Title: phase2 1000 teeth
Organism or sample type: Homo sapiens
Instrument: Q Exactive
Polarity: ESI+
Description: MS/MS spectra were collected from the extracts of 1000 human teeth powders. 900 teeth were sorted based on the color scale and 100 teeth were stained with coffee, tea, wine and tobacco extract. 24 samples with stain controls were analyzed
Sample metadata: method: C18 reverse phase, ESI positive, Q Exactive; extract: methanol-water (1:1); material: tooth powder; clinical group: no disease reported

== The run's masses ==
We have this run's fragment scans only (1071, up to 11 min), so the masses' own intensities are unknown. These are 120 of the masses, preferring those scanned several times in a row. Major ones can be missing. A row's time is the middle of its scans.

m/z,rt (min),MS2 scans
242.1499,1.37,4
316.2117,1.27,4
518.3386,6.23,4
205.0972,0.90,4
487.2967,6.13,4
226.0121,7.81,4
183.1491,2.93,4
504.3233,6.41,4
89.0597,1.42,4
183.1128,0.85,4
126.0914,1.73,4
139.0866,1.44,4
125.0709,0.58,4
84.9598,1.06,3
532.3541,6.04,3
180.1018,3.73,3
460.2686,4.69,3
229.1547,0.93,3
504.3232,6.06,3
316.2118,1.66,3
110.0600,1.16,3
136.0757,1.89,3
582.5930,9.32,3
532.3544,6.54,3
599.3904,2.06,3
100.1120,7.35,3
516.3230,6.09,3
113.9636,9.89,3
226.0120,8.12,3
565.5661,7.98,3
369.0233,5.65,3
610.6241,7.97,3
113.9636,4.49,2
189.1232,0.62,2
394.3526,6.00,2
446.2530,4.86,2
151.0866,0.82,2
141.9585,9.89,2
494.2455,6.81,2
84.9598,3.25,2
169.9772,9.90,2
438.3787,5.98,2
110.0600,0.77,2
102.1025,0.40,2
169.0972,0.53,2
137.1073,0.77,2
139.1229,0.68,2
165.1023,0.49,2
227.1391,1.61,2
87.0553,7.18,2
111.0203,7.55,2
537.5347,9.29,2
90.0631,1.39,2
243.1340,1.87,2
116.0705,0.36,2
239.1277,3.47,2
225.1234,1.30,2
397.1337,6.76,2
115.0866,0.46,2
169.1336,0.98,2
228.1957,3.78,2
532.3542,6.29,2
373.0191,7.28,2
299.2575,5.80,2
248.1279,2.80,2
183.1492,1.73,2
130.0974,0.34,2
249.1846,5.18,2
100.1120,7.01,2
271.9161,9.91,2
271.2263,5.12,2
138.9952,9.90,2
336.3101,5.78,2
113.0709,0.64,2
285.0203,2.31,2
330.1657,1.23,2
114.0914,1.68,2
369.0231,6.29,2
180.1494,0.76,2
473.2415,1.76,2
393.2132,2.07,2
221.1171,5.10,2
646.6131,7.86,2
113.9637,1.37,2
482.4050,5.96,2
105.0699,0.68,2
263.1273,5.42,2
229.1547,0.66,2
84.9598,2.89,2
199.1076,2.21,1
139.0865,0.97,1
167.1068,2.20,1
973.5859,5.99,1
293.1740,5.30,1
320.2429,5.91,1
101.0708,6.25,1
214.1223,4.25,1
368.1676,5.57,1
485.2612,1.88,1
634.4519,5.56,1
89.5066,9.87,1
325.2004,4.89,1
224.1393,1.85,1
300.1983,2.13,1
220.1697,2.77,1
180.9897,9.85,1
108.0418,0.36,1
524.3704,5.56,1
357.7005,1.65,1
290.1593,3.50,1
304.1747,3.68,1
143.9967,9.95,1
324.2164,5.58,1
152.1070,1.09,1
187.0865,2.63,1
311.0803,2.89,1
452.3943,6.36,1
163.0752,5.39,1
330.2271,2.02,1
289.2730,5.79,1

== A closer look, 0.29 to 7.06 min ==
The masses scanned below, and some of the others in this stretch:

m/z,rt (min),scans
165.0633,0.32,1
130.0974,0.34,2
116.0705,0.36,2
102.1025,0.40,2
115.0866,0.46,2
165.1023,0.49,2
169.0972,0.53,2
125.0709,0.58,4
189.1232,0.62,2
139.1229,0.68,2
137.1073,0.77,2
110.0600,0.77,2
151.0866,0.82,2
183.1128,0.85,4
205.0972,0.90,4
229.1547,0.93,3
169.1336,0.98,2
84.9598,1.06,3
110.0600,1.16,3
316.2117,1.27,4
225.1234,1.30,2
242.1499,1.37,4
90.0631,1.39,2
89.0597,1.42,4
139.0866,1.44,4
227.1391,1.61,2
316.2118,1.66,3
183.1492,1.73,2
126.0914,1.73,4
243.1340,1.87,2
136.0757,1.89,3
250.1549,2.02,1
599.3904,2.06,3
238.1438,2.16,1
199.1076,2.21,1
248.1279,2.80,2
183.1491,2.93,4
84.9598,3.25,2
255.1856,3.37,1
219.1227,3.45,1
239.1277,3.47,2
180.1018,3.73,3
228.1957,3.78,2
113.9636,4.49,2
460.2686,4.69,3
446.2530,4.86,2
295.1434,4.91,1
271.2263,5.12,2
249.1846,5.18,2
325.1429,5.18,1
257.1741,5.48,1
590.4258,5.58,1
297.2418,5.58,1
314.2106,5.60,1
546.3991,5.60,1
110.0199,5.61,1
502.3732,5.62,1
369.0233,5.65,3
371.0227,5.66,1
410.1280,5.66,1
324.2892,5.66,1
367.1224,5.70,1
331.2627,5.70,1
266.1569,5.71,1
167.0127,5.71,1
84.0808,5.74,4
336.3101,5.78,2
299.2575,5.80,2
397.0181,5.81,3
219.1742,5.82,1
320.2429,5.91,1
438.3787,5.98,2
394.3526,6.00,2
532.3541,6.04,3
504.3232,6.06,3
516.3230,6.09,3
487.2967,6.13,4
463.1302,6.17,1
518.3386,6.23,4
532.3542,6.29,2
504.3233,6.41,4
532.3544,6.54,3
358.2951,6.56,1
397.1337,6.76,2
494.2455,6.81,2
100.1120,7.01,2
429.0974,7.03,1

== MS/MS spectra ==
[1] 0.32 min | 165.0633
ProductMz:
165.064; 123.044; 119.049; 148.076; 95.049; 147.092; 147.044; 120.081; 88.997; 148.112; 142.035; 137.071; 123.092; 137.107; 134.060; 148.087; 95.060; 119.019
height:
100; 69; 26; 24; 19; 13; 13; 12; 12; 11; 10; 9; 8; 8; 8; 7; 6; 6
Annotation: The ion is C6H10N2NaO2+. This ion alone may not settle the call.

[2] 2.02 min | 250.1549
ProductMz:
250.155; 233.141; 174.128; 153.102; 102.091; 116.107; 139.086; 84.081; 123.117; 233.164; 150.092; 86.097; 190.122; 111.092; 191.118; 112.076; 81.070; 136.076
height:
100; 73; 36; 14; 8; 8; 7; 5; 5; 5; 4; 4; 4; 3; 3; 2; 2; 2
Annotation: The ion is C13H20N3O2+. This scan alone may not settle the call.

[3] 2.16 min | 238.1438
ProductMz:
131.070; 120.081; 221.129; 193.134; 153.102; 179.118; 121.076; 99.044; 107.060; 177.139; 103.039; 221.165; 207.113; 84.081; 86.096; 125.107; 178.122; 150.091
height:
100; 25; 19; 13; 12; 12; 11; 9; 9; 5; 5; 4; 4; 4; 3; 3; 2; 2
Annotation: Likely formula C13H19NO3 ([M+H]+, ion C13H20NO3+). This scan alone may not settle the call.
Fragment ions:
  99.044: C5H7O2+
  103.039: C4H7O3+
  120.081: C8H10N+
  131.070: C6H11O3+

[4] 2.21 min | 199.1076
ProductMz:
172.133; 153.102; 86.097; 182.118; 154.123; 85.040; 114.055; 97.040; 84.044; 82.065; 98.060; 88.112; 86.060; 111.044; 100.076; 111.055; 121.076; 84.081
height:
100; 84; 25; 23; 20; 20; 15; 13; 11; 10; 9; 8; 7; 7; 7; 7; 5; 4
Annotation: The ion is C9H15N2O3+. Likely class: Carboxylic acids and derivatives.
Fragment ions:
  82.065: C5H8N+
  84.044: C4H6NO+
  84.081: C5H10N+
  85.040: C3H5N2O+
  86.060: C4H8NO+
  86.097: C5H12N+
  97.040: C4H5N2O+
  98.060: C5H8NO+
  100.076: C5H10NO+ (C4H5NO2 lost)
  111.044: C6H7O2+ (C3H8N2O lost)
  111.055: C5H7N2O+ (C4H8O2 lost)
  114.055: C5H8NO2+ (C4H7NO lost)
  121.076: C7H9N2+ (C2H6O3 lost)
  153.102: C8H13N2O+ (CH2O2 lost)

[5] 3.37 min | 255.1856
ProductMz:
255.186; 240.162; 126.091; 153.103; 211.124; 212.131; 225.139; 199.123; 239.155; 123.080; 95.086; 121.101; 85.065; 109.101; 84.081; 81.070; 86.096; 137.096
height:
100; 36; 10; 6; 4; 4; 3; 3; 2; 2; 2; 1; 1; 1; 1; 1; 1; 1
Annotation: [M+H]+ of C17H22N2; best candidate, uncertain: 4,4'-Methylenebis(N,N-dimethylaniline), CN(C)c1ccc(Cc2ccc(N(C)C)cc2)cc1.
Fragment ions:
  95.086: C7H11+
  199.123: C13H15N2+ (C4H8 lost)
  211.124: C14H15N2+ (C3H8 lost)
  225.139: C15H17N2+ (C2H6 lost)
  239.155: C16H19N2+ (CH4 lost)
  240.162: C16H20N2+•
  255.186: C17H23N2+ (precursor)
Ranked candidates for C17H22N2 [M+H]+:
  4,4'-Methylenebis(N,N-dimethylaniline), CN(C)c1ccc(Cc2ccc(N(C)C)cc2)cc1 (58%)
  none of these (42%)

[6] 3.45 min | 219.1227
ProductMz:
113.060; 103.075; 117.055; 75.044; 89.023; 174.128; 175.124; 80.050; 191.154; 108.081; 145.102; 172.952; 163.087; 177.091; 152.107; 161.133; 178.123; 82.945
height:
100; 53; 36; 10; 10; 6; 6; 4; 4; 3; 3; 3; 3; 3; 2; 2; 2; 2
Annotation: Tentative composition C10H19O5+.
Fragment ions:
  75.044: C3H7O2+
  89.023: C3H5O3+
  103.075: C5H11O2+
  113.060: C6H9O2+
  117.055: C5H9O3+

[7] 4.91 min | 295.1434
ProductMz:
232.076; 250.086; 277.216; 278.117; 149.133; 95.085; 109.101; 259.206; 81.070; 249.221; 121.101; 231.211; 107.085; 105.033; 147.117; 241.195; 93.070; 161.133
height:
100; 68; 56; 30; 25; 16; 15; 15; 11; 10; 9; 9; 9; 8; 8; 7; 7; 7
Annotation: [M+NH4]+ of C18H15NO2; best candidate, uncertain: Ethyl 2-cyano-3,3-diphenylacrylate, CCOC(=O)C(C#N)=C(c1ccccc1)c1ccccc1.
Fragment ions:
  81.070: C6H9+
  93.070: C7H9+
  95.085: C7H11+
  105.033: C7H5O+
  107.085: C8H11+
  109.101: C8H13+
  121.101: C9H13+
  147.117: C11H15+
  232.076: C16H10NO+
  250.086: C16H12NO2+ (C2H7N lost)
  278.117: C18H16NO2+ (NH3 lost)
Ranked candidates for C18H15NO2 [M+NH4]+:
  Ethyl 2-cyano-3,3-diphenylacrylate, CCOC(=O)C(C#N)=C(c1ccccc1)c1ccccc1 (65%)
  none of these (35%)

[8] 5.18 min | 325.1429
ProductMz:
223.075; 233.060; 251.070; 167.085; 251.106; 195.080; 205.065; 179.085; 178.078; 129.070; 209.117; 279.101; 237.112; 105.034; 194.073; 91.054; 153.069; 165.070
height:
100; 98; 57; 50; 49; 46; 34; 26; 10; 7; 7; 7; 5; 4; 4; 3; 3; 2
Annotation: Likely formula C20H20O4 ([M+H]+, ion C20H21O4+).
Fragment ions:
  105.034: C7H5O+
  129.070: C10H9+
  167.085: C13H11+
  179.085: C14H11+
  195.080: C14H11O+
  205.065: C15H9O+
  209.117: C12H17O3+
  223.075: C15H11O2+
  237.112: C13H17O4+ (C7H4 lost)
  251.070: C16H11O3+ (C4H10O lost)
  251.106: C17H15O2+ (C3H6O2 lost)
  279.101: C18H15O3+ (C2H6O lost)
Ranked candidates for C20H20O4 [M+H]+:
  diethyl (E)-2,3-diphenylbut-2-enedioate, CCOC(=O)C(=C(C(=O)OCC)c1ccccc1)c1ccccc1 (34%)
  none of these (66%)

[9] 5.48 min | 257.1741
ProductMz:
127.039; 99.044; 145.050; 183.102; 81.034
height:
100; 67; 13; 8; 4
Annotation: Likely formula C14H24O4 ([M+H]+, ion C14H25O4+).
Fragment ions:
  99.044: C5H7O2+
  127.039: C6H7O3+
  145.050: C6H9O4+
  183.102: C10H15O3+ (C4H10O lost)

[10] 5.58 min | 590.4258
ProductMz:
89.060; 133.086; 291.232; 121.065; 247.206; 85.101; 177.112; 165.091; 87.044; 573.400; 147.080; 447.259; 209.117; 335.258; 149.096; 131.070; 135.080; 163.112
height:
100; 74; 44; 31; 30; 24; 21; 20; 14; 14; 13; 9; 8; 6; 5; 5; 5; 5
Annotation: [M+NH4]+ of C31H56O9; a weak lead is CCCCCCCCCc1ccc(OCCOCCOCCOCCOCCOCCOCCOCCO)cc1 or something close to it.
Fragment ions:
  85.101: C6H13+
  87.044: C4H7O2+
  121.065: C8H9O+
  131.070: C6H11O3+
  135.080: C9H11O+
  147.080: C10H11O+
  149.096: C10H13O+
  163.112: C11H15O+
  165.091: C10H13O2+
  209.117: C12H17O3+
  247.206: C17H27O+
  291.232: C19H31O2+
  447.259: C22H39O9+
  573.400: C31H57O9+ (NH3 lost)
Ranked candidates for C31H56O9 [M+NH4]+:
  CCCCCCCCCc1ccc(OCCOCCOCCOCCOCCOCCOCCOCCO)cc1 (30%)
  CCCCCCC(C)(C)c1ccc(OCCOCCOCCOCCOCCOCCOCCOCCO)cc1 (20%)
  none of these (50%)

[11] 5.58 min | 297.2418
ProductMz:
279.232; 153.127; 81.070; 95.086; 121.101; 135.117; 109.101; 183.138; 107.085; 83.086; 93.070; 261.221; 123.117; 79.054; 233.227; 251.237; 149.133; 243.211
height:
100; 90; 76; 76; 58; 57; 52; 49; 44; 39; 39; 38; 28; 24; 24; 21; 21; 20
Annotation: Likely the lipid FA 18:2;O (C18H32O3, [M+H]+).
Fragment ions:
  79.054: C6H7+
  81.070: C6H9+
  83.086: C6H11+
  93.070: C7H9+
  95.086: C7H11+
  107.085: C8H11+
  109.101: C8H13+
  121.101: C9H13+
  123.117: C9H15+
  135.117: C10H15+
  149.133: C11H17+
  153.127: C10H17O+
  183.138: C11H19O2+
  233.227: C17H29+ (CH2O2 + H2O lost)
  243.211: C18H27+ (3 H2O lost)
  251.237: C17H31O+ (CH2O2 lost)
  261.221: C18H29O+ (2 H2O lost)
  279.232: C18H31O2+ (H2O lost)

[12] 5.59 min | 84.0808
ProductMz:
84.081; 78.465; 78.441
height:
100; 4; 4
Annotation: The ion is C5H10N+. This scan alone may not settle the call.

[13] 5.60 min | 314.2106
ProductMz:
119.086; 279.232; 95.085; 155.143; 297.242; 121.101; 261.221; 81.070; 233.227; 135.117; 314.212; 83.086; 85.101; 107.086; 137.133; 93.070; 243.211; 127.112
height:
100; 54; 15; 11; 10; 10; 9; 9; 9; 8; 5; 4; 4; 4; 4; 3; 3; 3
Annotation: The ion is C20H28NO2+. This scan alone may not settle the call.
Fragment ions:
  81.070: C6H9+
  83.086: C6H11+
  85.101: C6H13+
  95.085: C7H11+
  119.086: C9H11+
  121.101: C9H13+
  135.117: C10H15+
  155.143: C10H19O+
  314.212: C20H28NO2+ (precursor)

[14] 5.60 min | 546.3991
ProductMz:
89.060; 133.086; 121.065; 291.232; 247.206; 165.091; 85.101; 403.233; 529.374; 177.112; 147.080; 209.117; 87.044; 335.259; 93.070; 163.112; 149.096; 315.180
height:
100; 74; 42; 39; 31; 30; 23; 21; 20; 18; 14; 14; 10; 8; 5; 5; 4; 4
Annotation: [M+NH4]+ of C29H52O8; a weak lead is CCCCCCCCCc1ccc(OCCOCCOCCOCCOCCOCCOCCO)cc1 or something close to it. Likely class: Benzene and substituted derivatives.
Fragment ions:
  85.101: C6H13+
  87.044: C4H7O2+
  93.070: C7H9+
  121.065: C8H9O+
  147.080: C10H11O+
  149.096: C10H13O+
  163.112: C11H15O+
  165.091: C10H13O2+
  209.117: C12H17O3+
  247.206: C17H27O+
  291.232: C19H31O2+
  403.233: C20H35O8+
  529.374: C29H53O8+ (NH3 lost)
Ranked candidates for C29H52O8 [M+NH4]+:
  CCCCCCCCCc1ccc(OCCOCCOCCOCCOCCOCCOCCO)cc1 (22%)
  CCCCCCC(C)(C)c1ccc(OCCOCCOCCOCCOCCOCCOCCO)cc1 (18%)
  none of these (60%)

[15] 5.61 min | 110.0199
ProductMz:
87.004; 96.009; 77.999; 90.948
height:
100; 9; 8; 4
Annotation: Likely inorganic or metal-containing ion.

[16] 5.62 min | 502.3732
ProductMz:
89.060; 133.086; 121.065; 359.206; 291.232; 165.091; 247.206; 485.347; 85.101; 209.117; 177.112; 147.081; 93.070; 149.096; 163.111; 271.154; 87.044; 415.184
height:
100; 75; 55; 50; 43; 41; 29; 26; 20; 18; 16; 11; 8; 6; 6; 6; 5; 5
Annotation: Likely formula C27H48O7 ([M+NH4]+, ion C27H52NO7+).
Fragment ions:
  85.101: C6H13+
  87.044: C4H7O2+
  93.070: C7H9+
  121.065: C8H9O+
  147.081: C10H11O+
  149.096: C10H13O+
  163.111: C11H15O+
  165.091: C10H13O2+
  209.117: C12H17O3+
  247.206: C17H27O+
  271.154: C14H23O5+
  359.206: C18H31O7+
  485.347: C27H49O7+ (NH3 lost)
Ranked candidates for C27H48O7 [M+NH4]+:
  CCCCCCC(C)(C)c1ccc(OCCOCCOCCOCCOCCOCCO)cc1 (21%)
  CCCCCCCCCc1ccc(OCCOCCOCCOCCOCCOCCO)cc1 (14%)
  none of these (65%)

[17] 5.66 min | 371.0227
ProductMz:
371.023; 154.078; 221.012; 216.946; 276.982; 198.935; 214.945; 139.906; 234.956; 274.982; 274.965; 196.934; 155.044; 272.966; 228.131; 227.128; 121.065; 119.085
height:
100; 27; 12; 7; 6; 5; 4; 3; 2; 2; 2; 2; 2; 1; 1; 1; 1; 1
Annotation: Likely inorganic or metal-containing ion.

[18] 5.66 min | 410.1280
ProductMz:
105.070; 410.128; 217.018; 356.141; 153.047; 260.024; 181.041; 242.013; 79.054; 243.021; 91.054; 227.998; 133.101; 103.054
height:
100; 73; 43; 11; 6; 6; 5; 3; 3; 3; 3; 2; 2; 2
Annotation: Likely formula C21H25Cl2NO3 ([M+H]+, ion C21H26Cl2NO3+).
Fragment ions:
  105.070: C8H9+
  153.047: C9H10Cl+
  181.041: C10H10ClO+
  217.018: C10H11Cl2O+
  260.024: C11H12Cl2NO2+
  356.141: C21H23ClNO2+
  410.128: C21H26Cl2NO3+ (precursor)

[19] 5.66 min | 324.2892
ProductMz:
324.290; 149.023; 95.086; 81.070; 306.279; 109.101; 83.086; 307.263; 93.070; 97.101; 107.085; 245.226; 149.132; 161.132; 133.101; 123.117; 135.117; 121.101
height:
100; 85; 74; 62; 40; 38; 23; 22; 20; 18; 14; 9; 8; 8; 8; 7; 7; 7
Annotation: The ion is C20H38NO2+.
Fragment ions:
  81.070: C6H9+
  83.086: C6H11+
  93.070: C7H9+
  95.086: C7H11+
  97.101: C7H13+
  107.085: C8H11+
  109.101: C8H13+
  121.101: C9H13+
  123.117: C9H15+
  133.101: C10H13+
  135.117: C10H15+
  149.132: C11H17+
  161.132: C12H17+
  245.226: C18H29+
  306.279: C20H36NO+ (H2O lost)
  307.263: C20H35O2+ (NH3 lost)
  324.290: C20H38NO2+ (precursor)

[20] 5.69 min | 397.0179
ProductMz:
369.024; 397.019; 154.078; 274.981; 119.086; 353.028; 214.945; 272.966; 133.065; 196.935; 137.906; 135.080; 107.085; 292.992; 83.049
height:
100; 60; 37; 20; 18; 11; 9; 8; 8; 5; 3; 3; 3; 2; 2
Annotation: Candidate ion formulas, none certain: C19H14BrN2O3+ 0.17. Neutral losses: CO to 369.024, CO2 to 353.028. Small ions: 119.086 C9H11+.

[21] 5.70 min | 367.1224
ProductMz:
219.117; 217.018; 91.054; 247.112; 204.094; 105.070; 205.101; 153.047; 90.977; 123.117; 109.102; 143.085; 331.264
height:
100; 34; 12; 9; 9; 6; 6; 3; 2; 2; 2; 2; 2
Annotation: Candidate ion formulas, none certain: C19H19N4O2S+ 0.31. Small ions: 105.070 C8H9+, 91.054 C7H7+.

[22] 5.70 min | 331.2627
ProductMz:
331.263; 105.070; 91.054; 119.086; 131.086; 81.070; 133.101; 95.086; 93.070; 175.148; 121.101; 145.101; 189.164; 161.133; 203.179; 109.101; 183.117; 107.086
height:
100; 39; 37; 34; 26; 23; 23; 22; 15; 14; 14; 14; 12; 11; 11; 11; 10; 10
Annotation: Likely formula C22H34O2 ([M+H]+, ion C22H35O2+). Likely class: Fatty Acyls.
Fragment ions:
  81.070: C6H9+
  91.054: C7H7+
  93.070: C7H9+
  95.086: C7H11+
  105.070: C8H9+
  107.086: C8H11+
  109.101: C8H13+
  119.086: C9H11+
  121.101: C9H13+
  131.086: C10H11+
  133.101: C10H13+
  145.101: C11H13+
  161.133: C12H17+
  175.148: C13H19+
  189.164: C14H21+
  203.179: C15H23+
  331.263: C22H35O2+ (precursor)

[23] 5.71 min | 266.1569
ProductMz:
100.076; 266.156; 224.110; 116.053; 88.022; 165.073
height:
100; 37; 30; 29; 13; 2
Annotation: Likely formula C15H23NOS ([M+H]+, ion C15H24NOS+).
Fragment ions:
  88.022: C3H6NS+
  100.076: C5H10NO+
  116.053: C5H10NS+
  224.110: C12H18NOS+ (C3H6 lost)
  266.156: C15H24NOS+ (precursor)

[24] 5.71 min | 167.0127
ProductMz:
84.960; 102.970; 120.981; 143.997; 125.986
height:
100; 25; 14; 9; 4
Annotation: Likely inorganic or metal-containing ion.

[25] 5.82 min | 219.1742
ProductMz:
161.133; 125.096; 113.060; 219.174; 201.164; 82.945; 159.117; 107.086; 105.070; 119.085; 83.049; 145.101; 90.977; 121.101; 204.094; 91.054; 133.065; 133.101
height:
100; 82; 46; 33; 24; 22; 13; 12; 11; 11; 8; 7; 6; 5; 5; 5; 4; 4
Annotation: Likely formula C15H22O ([M+H]+, ion C15H23O+).
Fragment ions:
  83.049: C5H7O+
  91.054: C7H7+
  105.070: C8H9+
  107.086: C8H11+
  119.085: C9H11+
  121.101: C9H13+ (C6H10O lost)
  125.096: C8H13O+ (C7H10 lost)
  133.065: C9H9O+ (C6H14 lost)
  133.101: C10H13+ (C5H10O lost)
  145.101: C11H13+ (C4H10O lost)
  159.117: C12H15+ (C3H8O lost)
  161.133: C12H17+ (C3H6O lost)
  201.164: C15H21+ (H2O lost)
  219.174: C15H23O+ (precursor)
Ranked candidates for C15H22O [M+H]+:
  Curlone, C=C1C=CC(C(C)CC(=O)C=C(C)C)CC1 (27%)
  none of these (73%)

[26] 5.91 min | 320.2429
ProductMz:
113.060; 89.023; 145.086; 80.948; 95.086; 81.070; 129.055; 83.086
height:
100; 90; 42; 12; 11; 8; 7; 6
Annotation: Tentative composition C16H34NO5+.
Fragment ions:
  81.070: C6H9+
  83.086: C6H11+
  89.023: C3H5O3+
  95.086: C7H11+
  113.060: C6H9O2+
  129.055: C6H9O3+
  145.086: C7H13O3+

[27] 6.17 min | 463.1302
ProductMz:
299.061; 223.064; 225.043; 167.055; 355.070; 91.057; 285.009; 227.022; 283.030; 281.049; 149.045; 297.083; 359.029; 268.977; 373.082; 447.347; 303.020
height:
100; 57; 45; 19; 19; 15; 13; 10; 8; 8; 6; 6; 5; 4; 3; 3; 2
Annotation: Likely siloxane background ion.

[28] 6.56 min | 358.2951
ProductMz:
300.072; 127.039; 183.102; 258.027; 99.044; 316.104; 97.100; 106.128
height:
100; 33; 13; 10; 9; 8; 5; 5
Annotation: The ion is C20H40NO4+. This scan alone may not settle the call.

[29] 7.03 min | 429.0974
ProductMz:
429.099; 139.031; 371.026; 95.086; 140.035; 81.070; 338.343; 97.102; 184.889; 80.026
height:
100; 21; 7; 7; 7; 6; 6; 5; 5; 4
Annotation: Small ions: 97.102 C7H13+, 95.086 C7H11+, 81.070 C6H9+.

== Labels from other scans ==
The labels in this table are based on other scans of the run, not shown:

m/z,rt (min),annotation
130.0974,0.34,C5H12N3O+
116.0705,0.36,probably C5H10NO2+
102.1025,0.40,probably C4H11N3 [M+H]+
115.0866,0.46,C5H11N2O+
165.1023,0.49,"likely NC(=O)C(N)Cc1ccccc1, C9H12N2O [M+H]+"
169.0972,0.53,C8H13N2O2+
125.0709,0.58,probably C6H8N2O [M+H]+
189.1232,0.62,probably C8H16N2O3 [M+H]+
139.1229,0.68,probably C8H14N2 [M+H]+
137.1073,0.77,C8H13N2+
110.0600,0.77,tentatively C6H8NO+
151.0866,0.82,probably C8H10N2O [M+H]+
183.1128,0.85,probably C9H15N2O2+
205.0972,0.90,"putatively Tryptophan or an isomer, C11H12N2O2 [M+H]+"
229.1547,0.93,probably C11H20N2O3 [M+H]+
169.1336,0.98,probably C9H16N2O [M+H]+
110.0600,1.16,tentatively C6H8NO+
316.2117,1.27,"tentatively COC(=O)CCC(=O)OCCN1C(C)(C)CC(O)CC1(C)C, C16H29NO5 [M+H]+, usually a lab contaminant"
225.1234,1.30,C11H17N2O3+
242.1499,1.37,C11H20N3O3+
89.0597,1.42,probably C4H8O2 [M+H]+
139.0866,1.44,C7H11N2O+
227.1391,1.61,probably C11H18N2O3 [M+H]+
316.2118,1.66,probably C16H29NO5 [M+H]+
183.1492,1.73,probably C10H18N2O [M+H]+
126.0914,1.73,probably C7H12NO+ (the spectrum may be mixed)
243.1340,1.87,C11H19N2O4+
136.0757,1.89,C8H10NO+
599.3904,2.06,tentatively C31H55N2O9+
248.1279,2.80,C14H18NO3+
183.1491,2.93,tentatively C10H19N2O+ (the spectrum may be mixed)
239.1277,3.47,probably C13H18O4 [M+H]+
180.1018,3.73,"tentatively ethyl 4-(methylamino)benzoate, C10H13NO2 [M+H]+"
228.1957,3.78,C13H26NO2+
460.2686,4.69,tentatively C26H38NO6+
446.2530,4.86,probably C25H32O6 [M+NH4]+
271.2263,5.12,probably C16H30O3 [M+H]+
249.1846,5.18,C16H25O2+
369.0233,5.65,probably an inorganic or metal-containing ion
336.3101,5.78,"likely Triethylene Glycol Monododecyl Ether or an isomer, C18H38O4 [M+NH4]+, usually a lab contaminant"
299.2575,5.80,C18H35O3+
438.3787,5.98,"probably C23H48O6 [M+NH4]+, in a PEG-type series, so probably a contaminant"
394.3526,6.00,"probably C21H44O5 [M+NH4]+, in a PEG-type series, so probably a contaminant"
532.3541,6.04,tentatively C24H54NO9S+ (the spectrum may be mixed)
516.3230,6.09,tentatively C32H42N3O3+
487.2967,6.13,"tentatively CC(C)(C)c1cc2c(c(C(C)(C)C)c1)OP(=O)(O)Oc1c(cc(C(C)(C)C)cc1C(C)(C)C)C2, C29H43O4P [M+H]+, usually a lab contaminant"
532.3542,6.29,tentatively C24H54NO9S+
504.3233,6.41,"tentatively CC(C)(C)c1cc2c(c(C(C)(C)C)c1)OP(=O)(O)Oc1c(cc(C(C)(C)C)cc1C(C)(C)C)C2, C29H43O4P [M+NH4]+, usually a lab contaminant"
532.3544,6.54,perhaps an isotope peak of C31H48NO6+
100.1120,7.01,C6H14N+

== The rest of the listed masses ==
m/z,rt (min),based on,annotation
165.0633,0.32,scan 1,probably C6H10N2NaO2+
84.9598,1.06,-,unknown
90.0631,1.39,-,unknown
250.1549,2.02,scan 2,probably C13H20N3O2+
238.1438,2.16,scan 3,probably C13H19NO3 [M+H]+
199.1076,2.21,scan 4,C9H15N2O3+
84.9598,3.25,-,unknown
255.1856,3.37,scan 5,"tentatively 4,4'-Methylenebis(N,N-dimethylaniline), C17H22N2 [M+H]+"
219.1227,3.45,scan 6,tentatively C10H19O5+
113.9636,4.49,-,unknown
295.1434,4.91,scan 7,"tentatively Ethyl 2-cyano-3,3-diphenylacrylate, C18H15NO2 [M+NH4]+"
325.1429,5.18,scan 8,probably C20H20O4 [M+H]+
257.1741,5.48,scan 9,probably C14H24O4 [M+H]+
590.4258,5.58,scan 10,"tentatively CCCCCCCCCc1ccc(OCCOCCOCCOCCOCCOCCOCCOCCO)cc1 or an isomer, C31H56O9 [M+NH4]+, usually a lab contaminant"
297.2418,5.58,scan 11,"likely FA 18:2;O, C18H32O3 [M+H]+"
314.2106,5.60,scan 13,probably C20H28NO2+
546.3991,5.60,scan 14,"tentatively CCCCCCCCCc1ccc(OCCOCCOCCOCCOCCOCCOCCO)cc1 or an isomer, C29H52O8 [M+NH4]+, usually a lab contaminant"
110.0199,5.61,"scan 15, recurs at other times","probably an inorganic or metal-containing ion (perhaps background, or a peak's tail)"
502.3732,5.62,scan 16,"probably C27H48O7 [M+NH4]+, in a PEG-type series, so probably a contaminant"
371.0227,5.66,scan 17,probably an inorganic or metal-containing ion
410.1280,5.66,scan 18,probably C21H25Cl2NO3 [M+H]+
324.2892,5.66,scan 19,C20H38NO2+
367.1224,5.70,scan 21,unknown
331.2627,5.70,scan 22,probably C22H34O2 [M+H]+
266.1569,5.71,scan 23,probably C15H23NOS [M+H]+
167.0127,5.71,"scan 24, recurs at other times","probably an inorganic or metal-containing ion (perhaps background, or a peak's tail)"
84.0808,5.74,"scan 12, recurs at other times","probably C5H10N+ (perhaps background, or a peak's tail)"
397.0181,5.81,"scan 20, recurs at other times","unknown (perhaps background, or a peak's tail)"
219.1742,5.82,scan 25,probably C15H22O [M+H]+
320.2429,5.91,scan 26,tentatively C16H34NO5+
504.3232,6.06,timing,"probably [M+NH4]+ of the molecule that gives 487.2967 (C29H43O4P), usually a lab contaminant"
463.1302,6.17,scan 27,probably a siloxane background ion
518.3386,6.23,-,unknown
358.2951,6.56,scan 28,probably C20H40NO4+
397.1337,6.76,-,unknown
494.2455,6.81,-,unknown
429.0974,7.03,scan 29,unknown

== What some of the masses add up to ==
- At 6.13 min, 2 masses probably come from one molecule, tentatively CC(C)(C)c1cc2c(c(C(C)(C)C)c1)OP(=O)(O)Oc1c(cc(C(C)(C)C)cc1C(C)(C)C)C2 (C29H43O4P), usually a lab contaminant: 487.2967 [M+H]+ and 504.3232 [M+NH4]+.